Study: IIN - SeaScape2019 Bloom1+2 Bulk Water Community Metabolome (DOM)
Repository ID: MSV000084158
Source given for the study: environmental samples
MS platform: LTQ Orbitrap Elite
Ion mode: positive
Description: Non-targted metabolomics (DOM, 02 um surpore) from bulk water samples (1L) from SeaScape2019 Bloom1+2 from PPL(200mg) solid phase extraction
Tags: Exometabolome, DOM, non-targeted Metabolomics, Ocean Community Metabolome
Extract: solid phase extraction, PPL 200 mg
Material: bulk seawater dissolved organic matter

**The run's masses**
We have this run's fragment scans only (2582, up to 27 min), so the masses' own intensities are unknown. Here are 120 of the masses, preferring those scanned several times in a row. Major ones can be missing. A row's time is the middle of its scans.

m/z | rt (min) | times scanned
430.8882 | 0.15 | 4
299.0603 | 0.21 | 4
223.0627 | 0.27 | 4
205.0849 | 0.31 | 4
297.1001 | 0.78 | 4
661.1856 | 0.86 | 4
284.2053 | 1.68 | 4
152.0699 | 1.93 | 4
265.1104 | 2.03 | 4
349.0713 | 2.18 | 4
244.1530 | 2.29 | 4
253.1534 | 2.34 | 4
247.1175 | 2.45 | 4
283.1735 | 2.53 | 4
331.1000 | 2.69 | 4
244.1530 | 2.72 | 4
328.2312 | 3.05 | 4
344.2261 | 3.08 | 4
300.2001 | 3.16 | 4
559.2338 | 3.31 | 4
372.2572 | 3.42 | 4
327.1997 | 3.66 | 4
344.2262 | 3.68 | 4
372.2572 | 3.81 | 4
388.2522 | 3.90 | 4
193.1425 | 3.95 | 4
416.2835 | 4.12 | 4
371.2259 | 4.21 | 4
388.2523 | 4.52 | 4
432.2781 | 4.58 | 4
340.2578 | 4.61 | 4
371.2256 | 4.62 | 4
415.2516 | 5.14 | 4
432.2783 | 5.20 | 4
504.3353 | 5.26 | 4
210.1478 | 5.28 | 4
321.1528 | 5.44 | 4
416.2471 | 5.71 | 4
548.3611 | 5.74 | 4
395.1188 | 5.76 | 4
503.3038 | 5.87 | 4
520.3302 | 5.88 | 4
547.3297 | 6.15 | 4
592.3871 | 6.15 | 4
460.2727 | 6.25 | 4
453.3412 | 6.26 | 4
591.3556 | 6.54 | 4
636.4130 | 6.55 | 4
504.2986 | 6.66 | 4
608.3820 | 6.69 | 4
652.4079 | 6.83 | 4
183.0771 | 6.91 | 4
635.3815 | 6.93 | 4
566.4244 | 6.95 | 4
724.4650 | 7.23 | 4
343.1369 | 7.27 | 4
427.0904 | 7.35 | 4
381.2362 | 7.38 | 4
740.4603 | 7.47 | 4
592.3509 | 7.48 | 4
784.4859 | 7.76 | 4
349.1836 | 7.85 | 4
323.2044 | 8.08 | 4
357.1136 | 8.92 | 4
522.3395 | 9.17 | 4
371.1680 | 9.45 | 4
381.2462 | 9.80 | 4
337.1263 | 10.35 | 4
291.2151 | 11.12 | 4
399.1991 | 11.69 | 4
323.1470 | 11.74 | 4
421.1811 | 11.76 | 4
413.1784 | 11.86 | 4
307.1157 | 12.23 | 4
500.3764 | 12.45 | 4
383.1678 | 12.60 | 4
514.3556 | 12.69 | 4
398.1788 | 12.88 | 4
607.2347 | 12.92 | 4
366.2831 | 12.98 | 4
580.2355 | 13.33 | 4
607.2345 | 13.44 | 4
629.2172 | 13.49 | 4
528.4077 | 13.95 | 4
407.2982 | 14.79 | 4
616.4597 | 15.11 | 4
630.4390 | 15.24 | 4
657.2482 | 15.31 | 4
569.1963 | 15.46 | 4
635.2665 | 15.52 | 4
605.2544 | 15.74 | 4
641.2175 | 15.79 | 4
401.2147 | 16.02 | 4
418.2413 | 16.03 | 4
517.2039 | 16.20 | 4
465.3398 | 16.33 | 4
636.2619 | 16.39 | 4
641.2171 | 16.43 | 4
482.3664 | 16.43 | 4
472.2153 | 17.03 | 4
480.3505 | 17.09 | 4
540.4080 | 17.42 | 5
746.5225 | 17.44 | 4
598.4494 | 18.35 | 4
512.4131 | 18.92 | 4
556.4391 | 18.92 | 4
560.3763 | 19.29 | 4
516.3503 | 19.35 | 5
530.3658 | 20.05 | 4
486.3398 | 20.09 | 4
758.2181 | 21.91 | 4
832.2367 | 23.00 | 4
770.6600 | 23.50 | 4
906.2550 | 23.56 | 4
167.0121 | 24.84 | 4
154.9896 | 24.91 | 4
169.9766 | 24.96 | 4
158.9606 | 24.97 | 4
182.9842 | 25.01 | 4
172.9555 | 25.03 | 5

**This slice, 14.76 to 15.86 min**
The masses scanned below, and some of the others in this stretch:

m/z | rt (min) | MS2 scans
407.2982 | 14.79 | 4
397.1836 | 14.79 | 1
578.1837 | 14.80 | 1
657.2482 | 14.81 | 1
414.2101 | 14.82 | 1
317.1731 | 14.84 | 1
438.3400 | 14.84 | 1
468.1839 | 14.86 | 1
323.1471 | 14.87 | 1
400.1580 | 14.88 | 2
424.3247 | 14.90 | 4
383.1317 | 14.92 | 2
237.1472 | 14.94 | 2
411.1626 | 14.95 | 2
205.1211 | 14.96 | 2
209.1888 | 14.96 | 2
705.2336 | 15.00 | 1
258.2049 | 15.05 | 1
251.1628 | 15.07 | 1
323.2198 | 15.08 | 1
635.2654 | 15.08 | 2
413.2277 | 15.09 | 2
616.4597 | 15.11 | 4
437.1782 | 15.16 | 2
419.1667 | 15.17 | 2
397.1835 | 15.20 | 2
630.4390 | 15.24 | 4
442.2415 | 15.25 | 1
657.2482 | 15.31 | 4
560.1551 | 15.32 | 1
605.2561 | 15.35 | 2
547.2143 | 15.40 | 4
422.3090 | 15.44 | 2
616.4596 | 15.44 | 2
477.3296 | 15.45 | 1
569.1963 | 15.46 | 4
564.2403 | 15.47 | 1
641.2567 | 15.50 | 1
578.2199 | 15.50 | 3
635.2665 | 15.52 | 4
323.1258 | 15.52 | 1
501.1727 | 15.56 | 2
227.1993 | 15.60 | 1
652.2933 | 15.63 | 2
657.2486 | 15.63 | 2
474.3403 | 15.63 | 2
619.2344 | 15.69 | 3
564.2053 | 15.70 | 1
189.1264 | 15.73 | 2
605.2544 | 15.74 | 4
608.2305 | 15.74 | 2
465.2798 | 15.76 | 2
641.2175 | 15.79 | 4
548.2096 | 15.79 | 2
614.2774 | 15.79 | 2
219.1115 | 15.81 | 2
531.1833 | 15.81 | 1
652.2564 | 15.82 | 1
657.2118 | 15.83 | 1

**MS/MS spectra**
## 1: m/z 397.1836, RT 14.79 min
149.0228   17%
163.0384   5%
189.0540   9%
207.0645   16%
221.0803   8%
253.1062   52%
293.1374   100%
Likely formula C20H28O8 ([M+H]+, ion C20H29O8+). Estimated probability 0.84. Class: Benzene and substituted derivatives.
Peaks: 293.1374 C16H21O5+ | 253.1062 C13H17O5+ | 221.0803 C12H13O4+ | 207.0645 C11H11O4+ | 189.0540 C11H9O3+ | 163.0384 C9H7O3+ | 149.0228 C8H5O3+

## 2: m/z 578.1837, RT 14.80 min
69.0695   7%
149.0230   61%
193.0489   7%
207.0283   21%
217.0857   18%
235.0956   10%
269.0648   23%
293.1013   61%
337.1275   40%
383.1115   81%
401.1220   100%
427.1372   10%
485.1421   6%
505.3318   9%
Likely formula C27H28O13 ([M+NH4]+, ion C27H32NO13+). Estimated probability 0.99.
Peaks: 485.1421 C25H25O10+ loss of C2H7NO3 | 427.1372 C23H23O8+ | 401.1220 C21H21O8+ | 383.1115 C21H19O7+ | 337.1275 C17H21O7+ | 293.1013 C15H17O6+ | 269.0648 C12H13O7+ | 235.0956 C13H15O4+ | 217.0857 C13H13O3+ | 207.0283 C10H7O5+ | 193.0489 C10H9O4+ | 149.0230 C8H5O3+ | 69.0695 C5H9+

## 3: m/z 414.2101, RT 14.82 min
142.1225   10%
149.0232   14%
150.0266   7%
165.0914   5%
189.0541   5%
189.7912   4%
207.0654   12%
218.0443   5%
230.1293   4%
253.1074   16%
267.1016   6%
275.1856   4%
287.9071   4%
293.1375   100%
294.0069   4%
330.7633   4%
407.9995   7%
Elutes with scan 1, and together they fit one molecule, C20H28O8, as [M+H]+ there and [M+NH4]+ here. The ion is then C20H32NO8+.
Peaks: 293.1375 C16H21O5+ | 267.1016 C17H15O3+ | 218.0443 C11H8NO4+ | 207.0654 C11H11O4+ | 189.0541 C11H9O3+ | 149.0232 C8H5O3+

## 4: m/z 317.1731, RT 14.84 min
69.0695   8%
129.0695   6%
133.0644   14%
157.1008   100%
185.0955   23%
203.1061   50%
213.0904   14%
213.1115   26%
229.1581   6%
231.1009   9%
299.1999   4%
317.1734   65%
Likely formula C19H24O4 ([M+H]+, ion C19H25O4+). Estimated probability 0.83.
Peaks: 317.1734 precursor | 231.1009 C14H15O3+ loss of C5H10O | 229.1581 C16H21O+ loss of C3H4O3 | 213.1115 C11H17O4+ | 213.0904 C14H13O2+ | 203.1061 C13H15O2+ | 185.0955 C13H13O+ | 157.1008 C12H13+ | 133.0644 C9H9O+ | 129.0695 C10H9+ | 69.0695 C5H9+

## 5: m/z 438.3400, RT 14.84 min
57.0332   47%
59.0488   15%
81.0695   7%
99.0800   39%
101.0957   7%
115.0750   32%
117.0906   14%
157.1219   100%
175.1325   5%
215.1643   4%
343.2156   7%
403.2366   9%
Likely formula C22H44O7 ([M+NH4]+, ion C22H48NO7+). Estimated probability 0.72. Class: Organooxygen compounds.
Peaks: 215.1643 C12H23O3+ | 175.1325 C9H19O3+ | 157.1219 C9H17O2+ | 117.0906 C6H13O2+ | 115.0750 C6H11O2+ | 101.0957 C6H13O+ | 99.0800 C6H11O+ | 81.0695 C6H9+ | 59.0488 C3H7O+ | 57.0332 C3H5O+

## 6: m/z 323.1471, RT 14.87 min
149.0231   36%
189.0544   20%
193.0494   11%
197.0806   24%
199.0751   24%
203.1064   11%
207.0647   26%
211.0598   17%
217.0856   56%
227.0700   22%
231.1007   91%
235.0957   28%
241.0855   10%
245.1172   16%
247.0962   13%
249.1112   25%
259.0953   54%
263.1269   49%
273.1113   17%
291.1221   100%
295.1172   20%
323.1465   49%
[M+H]+ of C17H22O6; a weak lead is COC(=O)CCC(C)=CCC1=C(C)C(=O)C(OC)=C(OC)C1=O or something close to it. Estimated probability 0.50.
Peaks: 323.1465 precursor | 295.1172 C15H19O6+ loss of C2H4 | 291.1221 C16H19O5+ loss of CH4O | 273.1113 C16H17O4+ | 263.1269 C15H19O4+ loss of C2H4O2 | 259.0953 C15H15O4+ | 249.1112 C14H17O4+ loss of C3H6O2 | 247.0962 C14H15O4+ loss of C3H8O2 | 245.1172 C15H17O3+ loss of C2H6O3 | 241.0855 C15H13O3+ | 235.0957 C13H15O4+ loss of C4H8O2 | 231.1007 C14H15O3+ loss of C3H8O3 | 227.0700 C14H11O3+ | 217.0856 C13H13O3+ | 211.0598 C10H11O5+ | 207.0647 C11H11O4+ | 203.1064 C13H15O2+ | 197.0806 C10H13O4+ | 193.0494 C10H9O4+ | 189.0544 C11H9O3+ | 149.0231 C8H5O3+
Ranked candidates for C17H22O6 [M+H]+: 0.18 COC(=O)CCC(C)=CCC1=C(C)C(=O)C(OC)=C(OC)C1=O | 0.03 COC(=O)C1CCC(C2=C(C)C(=O)C(OC)=C(OC)C2=O)CC1 | 0.79 none of these

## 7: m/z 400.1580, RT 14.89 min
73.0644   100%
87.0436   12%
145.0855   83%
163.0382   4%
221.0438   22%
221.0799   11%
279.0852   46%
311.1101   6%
Ion formula probably C18H26NO9+. Estimated probability 0.51.
Peaks: 279.0852 C14H15O6+ | 221.0799 C12H13O4+ | 221.0438 C11H9O5+ | 163.0382 C9H7O3+ | 145.0855 C7H13O3+ | 87.0436 C4H7O2+ | 73.0644 C4H9O+

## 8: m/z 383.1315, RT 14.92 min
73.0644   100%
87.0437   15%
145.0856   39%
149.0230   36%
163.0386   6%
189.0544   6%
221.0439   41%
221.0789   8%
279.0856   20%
Ion formula probably C18H23O9+. Estimated probability 0.52.
Peaks: 279.0856 C14H15O6+ | 221.0439 C11H9O5+ | 189.0544 C11H9O3+ | 163.0386 C9H7O3+ | 149.0230 C8H5O3+ | 145.0856 C7H13O3+ | 87.0437 C4H7O2+ | 73.0644 C4H9O+

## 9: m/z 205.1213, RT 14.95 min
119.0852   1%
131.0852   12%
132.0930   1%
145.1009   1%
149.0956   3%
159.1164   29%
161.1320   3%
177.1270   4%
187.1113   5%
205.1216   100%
Composition C13H17O2+; not identified further. Estimated probability 1.00.
Peaks: 205.1216 precursor | 187.1113 C13H15O+ loss of H2O | 177.1270 C12H17O+ loss of CO | 161.1320 C12H17+ loss of CO2 | 159.1164 C12H15+ loss of CH2O2 | 149.0956 C10H13O+ loss of C3H4O | 145.1009 C11H13+ loss of C2H4O2 | 131.0852 C10H11+ loss of C3H6O2 | 119.0852 C9H11+ loss of C4H6O2

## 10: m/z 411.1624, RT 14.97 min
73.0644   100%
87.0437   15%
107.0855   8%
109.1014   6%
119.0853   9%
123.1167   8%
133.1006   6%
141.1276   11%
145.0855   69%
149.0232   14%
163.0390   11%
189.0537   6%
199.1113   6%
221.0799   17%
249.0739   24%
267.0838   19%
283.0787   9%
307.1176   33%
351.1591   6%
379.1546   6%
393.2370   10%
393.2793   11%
Likely formula C20H26O9 ([M+H]+, ion C20H27O9+). Estimated probability 0.78.
Peaks: 307.1176 C16H19O6+ | 249.0739 C13H13O5+ | 221.0799 C12H13O4+ | 199.1113 C14H15O+ | 189.0537 C11H9O3+ | 163.0390 C9H7O3+ | 149.0232 C8H5O3+ | 145.0855 C7H13O3+ | 141.1276 C9H17O+ | 133.1006 C10H13+ | 123.1167 C9H15+ | 119.0853 C9H11+ | 109.1014 C8H13+ | 107.0855 C8H11+ | 87.0437 C4H7O2+ | 73.0644 C4H9O+

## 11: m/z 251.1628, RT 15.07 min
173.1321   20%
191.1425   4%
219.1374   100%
Likely formula C15H22O3 ([M+H]+, ion C15H23O3+). Estimated probability 0.95.
Peaks: 219.1374 C14H19O2+ loss of CH4O | 191.1425 C13H19O+ loss of C2H4O2 | 173.1321 C13H17+ loss of C2H6O3
Ranked candidates for C15H22O3 [M+H]+: 0.06 C=C1C2CCC(C)(C)C1CCC(=O)C2C(=O)OC | 0.04 3-(2-adamantyl)-2-(methoxymethyl)prop-2-enoic acid, COCC(=CC1C2CC3CC(C2)CC1C3)C(=O)O | 0.90 none of these

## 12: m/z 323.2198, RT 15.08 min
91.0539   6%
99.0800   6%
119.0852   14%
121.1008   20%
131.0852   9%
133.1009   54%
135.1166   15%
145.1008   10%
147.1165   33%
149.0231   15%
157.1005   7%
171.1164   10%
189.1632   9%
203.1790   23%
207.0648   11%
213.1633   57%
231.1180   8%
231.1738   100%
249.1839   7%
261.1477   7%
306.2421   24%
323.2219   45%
Composition C19H31O4+; not identified further. Estimated probability 1.00.
Peaks: 323.2219 precursor | 261.1477 C16H21O3+ | 249.1839 C16H25O2+ loss of C3H6O2 | 231.1738 C16H23O+ loss of C3H8O3 | 213.1633 C16H21+ | 203.1790 C15H23+ | 189.1632 C14H21+ | 171.1164 C13H15+ | 157.1005 C12H13+ | 149.0231 C8H5O3+ | 147.1165 C11H15+ | 145.1008 C11H13+ | 135.1166 C10H15+ | 133.1009 C10H13+ | 131.0852 C10H11+ | 121.1008 C9H13+ | 119.0852 C9H11+ | 99.0800 C6H11O+ | 91.0539 C7H7+

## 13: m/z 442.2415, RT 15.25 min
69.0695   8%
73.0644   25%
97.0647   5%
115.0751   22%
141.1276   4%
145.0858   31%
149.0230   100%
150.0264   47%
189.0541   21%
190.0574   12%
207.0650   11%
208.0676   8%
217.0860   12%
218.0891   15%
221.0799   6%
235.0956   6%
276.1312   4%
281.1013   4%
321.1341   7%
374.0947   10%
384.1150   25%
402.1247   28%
Small ions: 145.0858 C7H13O3+, 115.0751 C6H11O2+, 73.0644 C4H9O+, 69.0695 C5H9+.

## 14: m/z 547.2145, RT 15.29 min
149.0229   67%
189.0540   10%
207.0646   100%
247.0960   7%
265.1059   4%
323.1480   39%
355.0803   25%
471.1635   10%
Ion formula probably C28H35O11+. Estimated probability 0.58.
Peaks: 471.1635 C25H27O9+ loss of C3H8O2 | 355.0803 C19H15O7+ | 323.1480 C17H23O6+ | 265.1059 C14H17O5+ | 247.0960 C14H15O4+ | 207.0646 C11H11O4+ | 189.0540 C11H9O3+ | 149.0229 C8H5O3+

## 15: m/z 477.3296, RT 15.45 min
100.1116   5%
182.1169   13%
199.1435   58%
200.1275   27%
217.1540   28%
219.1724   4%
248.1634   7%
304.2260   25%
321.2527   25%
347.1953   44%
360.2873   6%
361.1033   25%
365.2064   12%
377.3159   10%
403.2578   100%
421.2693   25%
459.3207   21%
Composition C27H45N2O5+; not identified further. Estimated probability 0.99.
Peaks: 459.3207 C27H43N2O4+ loss of H2O | 421.2693 C23H37N2O5+ loss of C4H8 | 403.2578 C23H35N2O4+ loss of C4H10O | 377.3159 C23H41N2O2+ | 365.2064 C19H29N2O5+ | 360.2873 C23H38NO2+ | 347.1953 C19H27N2O4+ | 321.2527 C19H33N2O2+ | 304.2260 C19H30NO2+ | 248.1634 C15H22NO2+ | 217.1540 C10H21N2O3+ | 200.1275 C10H18NO3+ | 199.1435 C10H19N2O2+ | 182.1169 C10H16NO2+ | 100.1116 C6H14N+

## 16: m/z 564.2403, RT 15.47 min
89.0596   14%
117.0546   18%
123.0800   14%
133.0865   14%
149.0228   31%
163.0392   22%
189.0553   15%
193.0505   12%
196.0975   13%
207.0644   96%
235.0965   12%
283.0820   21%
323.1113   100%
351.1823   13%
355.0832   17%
Composition C28H38NO11+; not identified further. Estimated probability 0.96.
Peaks: 351.1823 C22H25NO3+• | 323.1113 C16H19O7+ | 283.0820 C16H13NO4+• | 235.0965 C13H15O4+ | 207.0644 C11H11O4+ | 163.0392 C9H7O3+ | 149.0228 C8H5O3+ | 123.0800 C8H11O+ | 117.0546 C5H9O3+ | 89.0596 C4H9O2+

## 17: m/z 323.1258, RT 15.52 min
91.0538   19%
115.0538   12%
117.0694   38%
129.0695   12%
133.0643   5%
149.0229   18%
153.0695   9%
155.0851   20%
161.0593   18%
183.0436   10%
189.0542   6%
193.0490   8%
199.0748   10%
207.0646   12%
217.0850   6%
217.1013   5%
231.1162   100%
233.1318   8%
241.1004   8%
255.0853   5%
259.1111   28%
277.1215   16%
Likely formula C20H18O4 ([M+H]+, ion C20H19O4+). Estimated probability 0.84.
Peaks: 277.1215 C19H17O2+ loss of CH2O2 | 259.1111 C19H15O+ loss of CH2O2 + H2O | 241.1004 C19H13+ | 233.1318 C18H17+ loss of C2H2O4 | 231.1162 C18H15+ loss of C2H4O4 | 217.1013 C17H13+ | 217.0850 C13H13O3+ | 207.0646 C11H11O4+ | 199.0748 C13H11O2+ | 193.0490 C10H9O4+ | 189.0542 C11H9O3+ | 183.0436 C12H7O2+ | 161.0593 C10H9O2+ | 155.0851 C12H11+ | 153.0695 C12H9+ | 149.0229 C8H5O3+ | 133.0643 C9H9O+ | 129.0695 C10H9+ | 117.0694 C9H9+ | 115.0538 C9H7+ | 91.0538 C7H7+
Ranked candidates for C20H18O4 [M+H]+: 0.19 3,6-diphenylcyclohex-4-ene-1,2-dicarboxylic acid, O=C(O)C1C(c2ccccc2)C=CC(c2ccccc2)C1C(=O)O | 0.06 3-(2-oxo-5-phenyloxolan-3-yl)-5-phenyloxolan-2-one, O=C1OC(c2ccccc2)CC1C1CC(c2ccccc2)OC1=O | 0.75 none of these

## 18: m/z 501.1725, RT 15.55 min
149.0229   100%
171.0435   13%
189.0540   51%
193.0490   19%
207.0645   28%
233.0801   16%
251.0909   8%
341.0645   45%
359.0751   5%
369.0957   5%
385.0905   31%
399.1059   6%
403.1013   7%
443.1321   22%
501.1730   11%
Likely formula C26H28O10 ([M+H]+, ion C26H29O10+). Estimated probability 0.85.
Peaks: 501.1730 precursor | 443.1321 C23H23O9+ loss of C3H6O | 403.1013 C20H19O9+ loss of C6H10O | 399.1059 C21H19O8+ | 385.0905 C20H17O8+ | 369.0957 C20H17O7+ | 359.0751 C18H15O8+ | 341.0645 C18H13O7+ | 251.0909 C13H15O5+ | 233.0801 C13H13O4+ | 207.0645 C11H11O4+ | 193.0490 C10H9O4+ | 189.0540 C11H9O3+ | 171.0435 C11H7O2+ | 149.0229 C8H5O3+

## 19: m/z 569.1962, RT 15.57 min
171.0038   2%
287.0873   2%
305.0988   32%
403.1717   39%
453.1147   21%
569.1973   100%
Likely formula C28H34O11 ([M+Na]+, ion C28H34NaO11+). Estimated probability 0.97. Class: Carboxylic acids and derivatives.
Peaks: 569.1973 precursor | 453.1147 C22H22NaO9+ | 403.1717 C20H28NaO7+ | 305.0988 C14H18NaO6+ | 287.0873 C14H16NaO5+

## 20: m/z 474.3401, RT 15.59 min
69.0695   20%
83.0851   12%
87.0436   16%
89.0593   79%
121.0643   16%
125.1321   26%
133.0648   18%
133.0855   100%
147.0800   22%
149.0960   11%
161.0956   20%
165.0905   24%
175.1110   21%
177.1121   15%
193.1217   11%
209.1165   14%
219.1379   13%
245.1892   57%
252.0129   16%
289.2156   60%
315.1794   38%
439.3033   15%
Likely formula C25H44O7 ([M+NH4]+, ion C25H48NO7+). Estimated probability 0.97. Class: Benzene and substituted derivatives.
Peaks: 439.3033 C25H43O6+ loss of H2O + NH3 | 315.1794 C16H27O6+ | 245.1892 C17H25O+ | 219.1379 C14H19O2+ | 209.1165 C12H17O3+ | 193.1217 C12H17O2+ | 175.1110 C12H15O+ | 165.0905 C10H13O2+ | 161.0956 C11H13O+ | 149.0960 C10H13O+ | 147.0800 C10H11O+ | 133.0648 C9H9O+ | 125.1321 C9H17+ | 121.0643 C8H9O+ | 87.0436 C4H7O2+ | 83.0851 C6H11+ | 69.0695 C5H9+

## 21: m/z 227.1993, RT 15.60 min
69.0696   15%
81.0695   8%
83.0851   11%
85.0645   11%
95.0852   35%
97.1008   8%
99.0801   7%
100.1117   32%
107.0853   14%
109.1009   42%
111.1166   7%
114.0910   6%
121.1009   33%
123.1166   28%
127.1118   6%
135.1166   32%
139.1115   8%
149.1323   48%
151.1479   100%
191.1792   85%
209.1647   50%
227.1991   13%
Likely formula C14H26O2 ([M+H]+, ion C14H27O2+). Estimated probability 0.96.
Peaks: 227.1991 precursor | 191.1792 C14H23+ loss of 2 H2O | 151.1479 C11H19+ loss of C3H8O2 | 149.1323 C11H17+ | 139.1115 C9H15O+ loss of C5H12O | 127.1118 C8H15O+ | 123.1166 C9H15+ | 121.1009 C9H13+ | 111.1166 C8H15+ | 109.1009 C8H13+ | 107.0853 C8H11+ | 99.0801 C6H11O+ | 97.1008 C7H13+ | 95.0852 C7H11+ | 85.0645 C5H9O+ | 83.0851 C6H11+ | 81.0695 C6H9+ | 69.0696 C5H9+

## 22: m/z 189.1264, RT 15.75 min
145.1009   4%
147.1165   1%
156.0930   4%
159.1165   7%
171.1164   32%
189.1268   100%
Composition C13H17O+; not identified further. Estimated probability 1.00.
Peaks: 189.1268 precursor | 171.1164 C13H15+ loss of H2O | 159.1165 C12H15+ loss of CH2O | 156.0930 C12H12+• | 147.1165 C11H15+ loss of C2H2O | 145.1009 C11H13+ loss of C2H4O

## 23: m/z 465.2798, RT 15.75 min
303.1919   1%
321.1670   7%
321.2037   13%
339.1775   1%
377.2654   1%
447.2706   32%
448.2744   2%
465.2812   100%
Likely formula C24H42O7 ([M+Na]+, ion C24H42NaO7+). Estimated probability 0.98.
Peaks: 465.2812 precursor | 447.2706 C24H40NaO6+ loss of H2O | 377.2654 C21H38NaO4+ loss of C3H4O3 | 339.1775 C16H28NaO6+ | 321.1670 C16H26NaO5+ | 303.1919 C17H28NaO3+

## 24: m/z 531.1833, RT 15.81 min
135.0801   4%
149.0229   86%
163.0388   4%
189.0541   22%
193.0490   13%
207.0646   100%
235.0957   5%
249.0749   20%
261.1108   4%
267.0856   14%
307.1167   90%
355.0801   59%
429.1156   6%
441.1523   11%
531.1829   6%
Ion formula probably C27H31O11+. Estimated probability 0.53.
Peaks: 531.1829 precursor | 441.1523 C24H25O8+ loss of C3H6O3 | 429.1156 C22H21O9+ | 355.0801 C19H15O7+ | 307.1167 C16H19O6+ | 267.0856 C13H15O6+ | 261.1108 C15H17O4+ | 249.0749 C13H13O5+ | 235.0957 C13H15O4+ | 207.0646 C11H11O4+ | 193.0490 C10H9O4+ | 189.0541 C11H9O3+ | 163.0388 C9H7O3+ | 149.0229 C8H5O3+ | 135.0801 C9H11O+

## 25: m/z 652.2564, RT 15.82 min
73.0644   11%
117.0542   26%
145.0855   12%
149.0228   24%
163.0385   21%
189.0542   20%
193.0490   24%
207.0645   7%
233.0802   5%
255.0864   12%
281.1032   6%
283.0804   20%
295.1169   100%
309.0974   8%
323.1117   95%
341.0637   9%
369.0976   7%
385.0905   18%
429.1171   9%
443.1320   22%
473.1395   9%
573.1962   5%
Likely formula C31H38O14 ([M+NH4]+, ion C31H42NO14+). Estimated probability 0.92.
Peaks: 573.1962 C29H33O12+ | 443.1320 C23H23O9+ | 429.1171 C22H21O9+ | 385.0905 C20H17O8+ | 341.0637 C18H13O7+ | 323.1117 C16H19O7+ | 295.1169 C15H19O6+ | 283.0804 C13H15O7+ | 255.0864 C12H15O6+ | 233.0802 C13H13O4+ | 207.0645 C11H11O4+ | 193.0490 C10H9O4+ | 189.0542 C11H9O3+ | 163.0385 C9H7O3+ | 149.0228 C8H5O3+ | 145.0855 C7H13O3+ | 117.0542 C5H9O3+ | 73.0644 C4H9O+

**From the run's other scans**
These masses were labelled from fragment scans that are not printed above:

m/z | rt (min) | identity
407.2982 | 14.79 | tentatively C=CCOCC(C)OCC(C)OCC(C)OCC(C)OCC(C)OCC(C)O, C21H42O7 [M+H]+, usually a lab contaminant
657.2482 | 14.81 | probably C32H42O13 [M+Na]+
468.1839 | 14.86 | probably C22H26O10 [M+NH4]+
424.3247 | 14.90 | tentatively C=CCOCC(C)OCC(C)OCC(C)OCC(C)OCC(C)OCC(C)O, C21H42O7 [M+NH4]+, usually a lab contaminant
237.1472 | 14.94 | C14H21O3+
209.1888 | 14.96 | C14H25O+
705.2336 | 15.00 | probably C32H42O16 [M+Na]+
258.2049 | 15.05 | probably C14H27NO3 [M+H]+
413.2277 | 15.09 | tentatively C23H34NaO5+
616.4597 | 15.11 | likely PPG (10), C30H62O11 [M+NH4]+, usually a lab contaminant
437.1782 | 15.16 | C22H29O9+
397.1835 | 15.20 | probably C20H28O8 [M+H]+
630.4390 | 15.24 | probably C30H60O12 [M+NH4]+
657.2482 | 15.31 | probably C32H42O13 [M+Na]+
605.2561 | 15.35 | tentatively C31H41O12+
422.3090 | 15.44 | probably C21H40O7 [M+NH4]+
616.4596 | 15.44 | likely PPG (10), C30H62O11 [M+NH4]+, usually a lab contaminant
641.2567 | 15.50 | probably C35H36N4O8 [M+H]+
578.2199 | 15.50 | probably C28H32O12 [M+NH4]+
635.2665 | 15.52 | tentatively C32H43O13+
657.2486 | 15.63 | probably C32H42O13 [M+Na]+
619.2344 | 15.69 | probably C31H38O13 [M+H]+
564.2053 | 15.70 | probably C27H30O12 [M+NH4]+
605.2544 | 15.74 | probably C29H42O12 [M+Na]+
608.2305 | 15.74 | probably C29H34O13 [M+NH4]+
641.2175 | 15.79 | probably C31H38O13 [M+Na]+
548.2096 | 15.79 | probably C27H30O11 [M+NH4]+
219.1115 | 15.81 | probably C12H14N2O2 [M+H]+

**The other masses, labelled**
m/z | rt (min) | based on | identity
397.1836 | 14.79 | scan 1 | probably C20H28O8 [M+H]+
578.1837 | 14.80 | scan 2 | probably C27H28O13 [M+NH4]+
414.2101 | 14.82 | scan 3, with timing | probably [M+NH4]+ of the molecule that gives 397.1836 (C20H28O8)
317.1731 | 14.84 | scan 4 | probably C19H24O4 [M+H]+
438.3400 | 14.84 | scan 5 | probably C22H44O7 [M+NH4]+
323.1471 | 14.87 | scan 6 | tentatively COC(=O)CCC(C)=CCC1=C(C)C(=O)C(OC)=C(OC)C1=O or an isomer, C17H22O6 [M+H]+
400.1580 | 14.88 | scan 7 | tentatively C18H26NO9+
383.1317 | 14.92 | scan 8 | tentatively C18H23O9+
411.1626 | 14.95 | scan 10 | probably C20H26O9 [M+H]+
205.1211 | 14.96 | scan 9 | C13H17O2+
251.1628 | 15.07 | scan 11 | probably C15H22O3 [M+H]+
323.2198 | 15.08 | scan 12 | C19H31O4+
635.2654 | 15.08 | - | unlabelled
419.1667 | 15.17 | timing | probably [M+Na]+ of the molecule that gives 397.1835 (C20H28O8)
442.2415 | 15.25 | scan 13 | unlabelled
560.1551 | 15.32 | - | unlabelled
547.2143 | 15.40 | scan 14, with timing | probably [M+H]+ of the molecule that gives 569.1963 (C28H34O11)
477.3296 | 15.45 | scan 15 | C27H45N2O5+
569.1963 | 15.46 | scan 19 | probably C28H34O11 [M+Na]+
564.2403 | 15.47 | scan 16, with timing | probably [M+NH4]+ of the molecule that gives 569.1963 (C28H34O11)
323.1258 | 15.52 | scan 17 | probably C20H18O4 [M+H]+
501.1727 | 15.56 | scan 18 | probably C26H28O10 [M+H]+
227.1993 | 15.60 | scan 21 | probably C14H26O2 [M+H]+
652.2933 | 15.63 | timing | probably [M+NH4]+ of the molecule that gives 657.2486 (C32H42O13)
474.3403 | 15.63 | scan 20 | probably C25H44O7 [M+NH4]+
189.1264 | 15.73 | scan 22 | C13H17O+
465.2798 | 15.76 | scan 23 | probably C24H42O7 [M+Na]+
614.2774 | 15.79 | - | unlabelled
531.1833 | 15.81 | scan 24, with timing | probably [M+H]+ of the molecule that gives 548.2096 (C27H30O11)
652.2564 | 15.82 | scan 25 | probably C31H38O14 [M+NH4]+
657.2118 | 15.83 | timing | probably [M+Na]+ of the molecule that gives 652.2564 (C31H38O14)

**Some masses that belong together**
- At 14.79 min, 2 masses probably come from one molecule, C20H28O8: 397.1836 [M+H]+ and 414.2101 [M+NH4]+.
- At 15.20 min, 2 masses probably come from one molecule, C20H28O8: 397.1835 [M+H]+ and 419.1667 [M+Na]+.
- At 15.46 min, 3 masses probably come from one molecule, C28H34O11: 569.1963 [M+Na]+, 547.2143 [M+H]+ and 564.2403 [M+NH4]+.
- At 15.63 min, 2 masses probably come from one molecule, C32H42O13: 657.2486 [M+Na]+ and 652.2933 [M+NH4]+.
- At 15.79 min, 2 masses probably come from one molecule, C27H30O11: 548.2096 [M+NH4]+ and 531.1833 [M+H]+.
- At 15.82 min, 2 masses probably come from one molecule, C31H38O14: 652.2564 [M+NH4]+ and 657.2118 [M+Na]+.